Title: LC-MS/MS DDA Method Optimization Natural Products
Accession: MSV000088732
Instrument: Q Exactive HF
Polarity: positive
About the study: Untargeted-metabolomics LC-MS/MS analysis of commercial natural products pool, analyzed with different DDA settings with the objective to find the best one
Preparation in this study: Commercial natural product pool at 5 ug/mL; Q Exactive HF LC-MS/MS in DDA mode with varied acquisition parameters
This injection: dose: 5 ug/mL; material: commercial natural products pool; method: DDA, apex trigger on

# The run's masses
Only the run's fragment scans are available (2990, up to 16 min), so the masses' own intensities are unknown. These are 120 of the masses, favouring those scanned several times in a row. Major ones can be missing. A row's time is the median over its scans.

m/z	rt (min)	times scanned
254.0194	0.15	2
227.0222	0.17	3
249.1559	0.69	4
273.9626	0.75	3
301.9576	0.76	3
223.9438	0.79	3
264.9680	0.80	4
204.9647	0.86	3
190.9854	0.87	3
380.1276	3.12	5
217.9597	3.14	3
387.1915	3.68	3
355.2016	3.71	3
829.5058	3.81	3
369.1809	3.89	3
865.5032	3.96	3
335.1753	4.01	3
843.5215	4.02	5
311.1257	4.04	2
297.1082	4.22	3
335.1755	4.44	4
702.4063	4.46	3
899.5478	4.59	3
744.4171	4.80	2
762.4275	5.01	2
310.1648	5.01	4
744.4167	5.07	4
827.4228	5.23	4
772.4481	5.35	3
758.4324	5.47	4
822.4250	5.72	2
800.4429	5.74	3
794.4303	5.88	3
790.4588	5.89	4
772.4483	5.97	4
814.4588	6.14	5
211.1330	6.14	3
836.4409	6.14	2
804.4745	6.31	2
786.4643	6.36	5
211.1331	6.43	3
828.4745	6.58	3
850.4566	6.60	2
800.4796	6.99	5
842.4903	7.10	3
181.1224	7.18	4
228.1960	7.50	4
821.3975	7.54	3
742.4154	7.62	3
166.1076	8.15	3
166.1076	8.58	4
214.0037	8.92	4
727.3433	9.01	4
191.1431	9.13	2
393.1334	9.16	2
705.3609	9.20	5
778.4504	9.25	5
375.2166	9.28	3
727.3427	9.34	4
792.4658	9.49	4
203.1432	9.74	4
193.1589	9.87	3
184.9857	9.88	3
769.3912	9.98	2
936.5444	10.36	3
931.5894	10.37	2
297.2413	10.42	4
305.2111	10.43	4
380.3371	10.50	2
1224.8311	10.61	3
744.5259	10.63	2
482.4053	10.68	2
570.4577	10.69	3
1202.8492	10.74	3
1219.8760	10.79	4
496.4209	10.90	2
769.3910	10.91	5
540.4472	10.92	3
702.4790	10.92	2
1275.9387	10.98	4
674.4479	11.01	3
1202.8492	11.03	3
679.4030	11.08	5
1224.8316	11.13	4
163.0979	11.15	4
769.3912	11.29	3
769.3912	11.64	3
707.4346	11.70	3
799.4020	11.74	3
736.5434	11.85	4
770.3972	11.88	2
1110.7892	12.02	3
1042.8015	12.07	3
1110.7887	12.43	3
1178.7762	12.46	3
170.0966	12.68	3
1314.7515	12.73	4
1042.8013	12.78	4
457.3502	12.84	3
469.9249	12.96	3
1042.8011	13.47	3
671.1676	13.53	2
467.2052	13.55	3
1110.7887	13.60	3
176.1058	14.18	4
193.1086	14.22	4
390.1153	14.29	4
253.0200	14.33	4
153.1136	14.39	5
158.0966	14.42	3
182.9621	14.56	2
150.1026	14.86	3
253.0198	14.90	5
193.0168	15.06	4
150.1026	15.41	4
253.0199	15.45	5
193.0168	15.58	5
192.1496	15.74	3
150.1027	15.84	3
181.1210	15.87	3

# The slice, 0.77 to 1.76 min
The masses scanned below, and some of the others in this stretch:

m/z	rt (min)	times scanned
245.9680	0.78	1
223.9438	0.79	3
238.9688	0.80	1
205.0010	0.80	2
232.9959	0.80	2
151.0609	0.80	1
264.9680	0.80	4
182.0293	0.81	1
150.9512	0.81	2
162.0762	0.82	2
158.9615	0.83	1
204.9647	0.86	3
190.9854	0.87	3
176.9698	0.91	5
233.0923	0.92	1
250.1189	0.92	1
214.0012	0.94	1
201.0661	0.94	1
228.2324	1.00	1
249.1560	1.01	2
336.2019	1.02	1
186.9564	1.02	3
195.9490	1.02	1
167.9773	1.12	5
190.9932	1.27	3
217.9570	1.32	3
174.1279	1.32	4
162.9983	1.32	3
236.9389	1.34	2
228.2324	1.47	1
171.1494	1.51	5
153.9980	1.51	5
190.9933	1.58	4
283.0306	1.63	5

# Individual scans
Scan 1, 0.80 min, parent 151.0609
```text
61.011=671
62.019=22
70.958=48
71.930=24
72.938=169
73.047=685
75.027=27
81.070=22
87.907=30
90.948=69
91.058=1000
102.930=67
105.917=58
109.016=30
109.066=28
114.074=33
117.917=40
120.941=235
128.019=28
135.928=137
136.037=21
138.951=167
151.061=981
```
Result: Ion formula probably C6H15S2+.
Peak formulas, by exact mass: 61.011 = C2H5S+ (C4H10S lost); 91.058 = C4H11S+ (C2H4S lost); 151.061 = precursor
Chance of each structure for C6H15S2 [M]+: 0.17 CCC[S+](C)CCS (in silico); 0.83 not listed

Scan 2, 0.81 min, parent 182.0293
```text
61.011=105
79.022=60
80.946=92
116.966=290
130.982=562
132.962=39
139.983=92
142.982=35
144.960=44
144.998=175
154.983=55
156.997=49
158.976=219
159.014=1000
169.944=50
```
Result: Likely inorganic or metal-containing ion.

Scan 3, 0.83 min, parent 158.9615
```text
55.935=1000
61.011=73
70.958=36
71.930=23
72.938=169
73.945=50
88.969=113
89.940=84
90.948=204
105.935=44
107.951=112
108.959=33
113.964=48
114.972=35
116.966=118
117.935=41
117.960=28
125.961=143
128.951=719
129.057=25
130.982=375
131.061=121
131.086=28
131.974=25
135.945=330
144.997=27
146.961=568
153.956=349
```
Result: Likely salt cluster ion.

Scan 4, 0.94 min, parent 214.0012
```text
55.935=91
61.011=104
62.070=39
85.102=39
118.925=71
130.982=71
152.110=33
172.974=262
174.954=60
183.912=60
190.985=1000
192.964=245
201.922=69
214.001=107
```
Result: Likely inorganic or metal-containing ion.

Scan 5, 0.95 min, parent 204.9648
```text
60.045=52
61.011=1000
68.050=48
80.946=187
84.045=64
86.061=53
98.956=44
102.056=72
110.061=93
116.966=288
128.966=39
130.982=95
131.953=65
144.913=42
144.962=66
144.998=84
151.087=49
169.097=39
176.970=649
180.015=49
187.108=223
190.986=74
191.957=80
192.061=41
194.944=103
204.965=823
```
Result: Likely inorganic or metal-containing ion. This scan alone may not settle the call.

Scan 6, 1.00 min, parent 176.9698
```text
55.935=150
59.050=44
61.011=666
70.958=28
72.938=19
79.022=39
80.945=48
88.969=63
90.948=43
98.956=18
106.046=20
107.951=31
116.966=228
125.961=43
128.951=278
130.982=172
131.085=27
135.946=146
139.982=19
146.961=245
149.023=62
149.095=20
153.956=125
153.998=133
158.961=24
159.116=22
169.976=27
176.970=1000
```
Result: Likely inorganic or metal-containing ion.

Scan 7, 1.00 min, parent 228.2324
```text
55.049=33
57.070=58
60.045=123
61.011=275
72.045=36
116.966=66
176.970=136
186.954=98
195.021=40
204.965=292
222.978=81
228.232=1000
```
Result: Ion formula probably C14H30NO+.

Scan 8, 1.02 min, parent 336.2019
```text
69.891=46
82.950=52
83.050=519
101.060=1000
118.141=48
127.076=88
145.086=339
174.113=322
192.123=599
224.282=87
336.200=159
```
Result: Ion formula probably C15H30NO7+.
Peak formulas, by exact mass: 83.050 = C5H7O+; 101.060 = C5H9O2+; 127.076 = C7H11O2+; 145.086 = C7H13O3+; 174.113 = C8H16NO3+; 192.123 = C8H18NO4+; 336.200 = precursor

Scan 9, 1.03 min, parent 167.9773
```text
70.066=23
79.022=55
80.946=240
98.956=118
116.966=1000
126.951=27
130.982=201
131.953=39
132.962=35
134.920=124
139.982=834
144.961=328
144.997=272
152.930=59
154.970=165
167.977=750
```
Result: Likely inorganic or metal-containing ion.

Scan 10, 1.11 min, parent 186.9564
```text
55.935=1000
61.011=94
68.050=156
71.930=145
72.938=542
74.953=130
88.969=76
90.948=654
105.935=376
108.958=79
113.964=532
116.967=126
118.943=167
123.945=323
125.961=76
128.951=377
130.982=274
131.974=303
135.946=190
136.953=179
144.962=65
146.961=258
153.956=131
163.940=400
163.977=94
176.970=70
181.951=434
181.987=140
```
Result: Likely inorganic or metal-containing ion.

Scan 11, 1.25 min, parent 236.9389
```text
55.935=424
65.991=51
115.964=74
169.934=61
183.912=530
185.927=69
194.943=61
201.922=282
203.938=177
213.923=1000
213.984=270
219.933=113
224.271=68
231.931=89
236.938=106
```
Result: Likely inorganic or metal-containing ion.

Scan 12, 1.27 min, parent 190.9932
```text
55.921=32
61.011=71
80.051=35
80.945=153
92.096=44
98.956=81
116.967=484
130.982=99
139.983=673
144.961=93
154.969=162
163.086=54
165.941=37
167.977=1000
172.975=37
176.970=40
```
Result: Likely inorganic or metal-containing ion.

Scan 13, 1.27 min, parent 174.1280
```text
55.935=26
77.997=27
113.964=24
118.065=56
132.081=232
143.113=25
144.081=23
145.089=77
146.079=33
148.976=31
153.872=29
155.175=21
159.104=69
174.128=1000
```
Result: [M+H]+ of C12H15N, probably 2,2,4-Trimethyl-1,2-dihydroquinoline, CC1=CC(C)(C)Nc2ccccc21. Likely class: Quinolines and derivatives.
Peak formulas, by exact mass: 118.065 = C8H8N+ (C4H8 lost); 132.081 = C9H10N+ (C3H6 lost); 144.081 = C10H10N+ (C2H6 lost); 145.089 = C10H11N+•; 159.104 = C11H13N+•; 174.128 = precursor
Chance of each structure for C12H15N [M+H]+: 0.87 2,2,4-Trimethyl-1,2-dihydroquinoline, CC1=CC(C)(C)Nc2ccccc21; 0.13 not listed

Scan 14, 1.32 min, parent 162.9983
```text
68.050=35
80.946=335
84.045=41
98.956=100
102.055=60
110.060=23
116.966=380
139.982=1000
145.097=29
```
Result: Likely inorganic or metal-containing ion.

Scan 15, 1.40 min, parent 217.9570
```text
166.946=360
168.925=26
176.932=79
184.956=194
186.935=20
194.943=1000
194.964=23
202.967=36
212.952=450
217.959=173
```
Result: Likely inorganic or metal-containing ion.

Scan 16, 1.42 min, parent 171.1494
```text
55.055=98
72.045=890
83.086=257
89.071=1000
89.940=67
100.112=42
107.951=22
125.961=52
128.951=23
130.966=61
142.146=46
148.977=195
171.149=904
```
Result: C9H19N2O+; most likely C9H18N2O as [M+H]+. No structure assigned.
Peak formulas, by exact mass: 55.055 = C4H7+; 72.045 = C3H6NO+ (C6H13N lost); 83.086 = C6H11+ (C3H8N2O lost); 89.071 = C3H9N2O+ (C6H10 lost); 100.112 = C6H14N+ (C3H5NO lost); 171.149 = precursor
Chance of each structure for C9H18N2O [M+H]+: 0.14 3-Cyclohexyl-1,1-dimethylurea, CN(C)C(=O)NC1CCCCC1; 0.86 not listed

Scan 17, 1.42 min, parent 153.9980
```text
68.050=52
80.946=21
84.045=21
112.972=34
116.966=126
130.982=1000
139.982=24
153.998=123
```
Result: Likely inorganic or metal-containing ion.

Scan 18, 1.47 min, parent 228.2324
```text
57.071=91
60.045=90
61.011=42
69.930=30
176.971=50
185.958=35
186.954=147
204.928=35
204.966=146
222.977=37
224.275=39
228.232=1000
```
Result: Ion formula probably C14H30NO+.

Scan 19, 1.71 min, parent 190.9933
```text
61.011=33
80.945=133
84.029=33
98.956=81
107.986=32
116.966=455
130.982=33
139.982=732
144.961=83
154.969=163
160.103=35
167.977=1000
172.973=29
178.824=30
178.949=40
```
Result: Likely inorganic or metal-containing ion.

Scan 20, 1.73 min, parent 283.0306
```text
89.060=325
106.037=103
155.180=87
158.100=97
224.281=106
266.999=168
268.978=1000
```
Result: Likely inorganic or metal-containing ion. This scan alone may not settle the call.

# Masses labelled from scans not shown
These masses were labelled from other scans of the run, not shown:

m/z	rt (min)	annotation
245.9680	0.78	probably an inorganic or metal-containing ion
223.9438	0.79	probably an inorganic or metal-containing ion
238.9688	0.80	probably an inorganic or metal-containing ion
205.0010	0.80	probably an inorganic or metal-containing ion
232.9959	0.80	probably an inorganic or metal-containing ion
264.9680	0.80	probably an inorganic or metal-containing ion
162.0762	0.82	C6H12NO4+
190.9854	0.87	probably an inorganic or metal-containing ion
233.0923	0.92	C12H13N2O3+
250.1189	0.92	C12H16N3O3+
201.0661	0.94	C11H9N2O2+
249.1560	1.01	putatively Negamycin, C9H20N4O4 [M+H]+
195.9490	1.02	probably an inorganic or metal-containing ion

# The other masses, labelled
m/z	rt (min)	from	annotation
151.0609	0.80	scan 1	tentatively C6H15S2+
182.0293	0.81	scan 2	probably an inorganic or metal-containing ion
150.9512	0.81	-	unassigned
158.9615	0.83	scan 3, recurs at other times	probably a salt cluster ion (perhaps background, or a peak's tail)
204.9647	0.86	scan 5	probably an inorganic or metal-containing ion
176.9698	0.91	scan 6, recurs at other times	probably an inorganic or metal-containing ion (perhaps background, or a peak's tail)
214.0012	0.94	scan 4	probably an inorganic or metal-containing ion
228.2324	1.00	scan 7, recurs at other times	tentatively C14H30NO+ (perhaps background, or a peak's tail)
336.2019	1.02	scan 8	tentatively C15H30NO7+
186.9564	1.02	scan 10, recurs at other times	probably an inorganic or metal-containing ion (perhaps background, or a peak's tail)
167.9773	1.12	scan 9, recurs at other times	probably an inorganic or metal-containing ion (perhaps background, or a peak's tail)
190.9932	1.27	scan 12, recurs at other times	probably an inorganic or metal-containing ion (perhaps background, or a peak's tail)
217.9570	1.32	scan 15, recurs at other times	probably an inorganic or metal-containing ion (perhaps background, or a peak's tail)
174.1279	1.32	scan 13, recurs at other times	likely 2,2,4-Trimethyl-1,2-dihydroquinoline, C12H15N [M+H]+, usually a lab contaminant (perhaps background, or a peak's tail)
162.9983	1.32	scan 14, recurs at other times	probably an inorganic or metal-containing ion (perhaps background, or a peak's tail)
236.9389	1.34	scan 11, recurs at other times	probably an inorganic or metal-containing ion (perhaps background, or a peak's tail)
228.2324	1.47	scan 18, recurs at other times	tentatively C14H30NO+ (perhaps background, or a peak's tail)
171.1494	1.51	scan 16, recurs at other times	probably C9H18N2O [M+H]+ (perhaps background, or a peak's tail)
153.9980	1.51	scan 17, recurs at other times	probably an inorganic or metal-containing ion (perhaps background, or a peak's tail)
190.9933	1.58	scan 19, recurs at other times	probably an inorganic or metal-containing ion (perhaps background, or a peak's tail)
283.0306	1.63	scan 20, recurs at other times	probably an inorganic or metal-containing ion (perhaps background, or a peak's tail)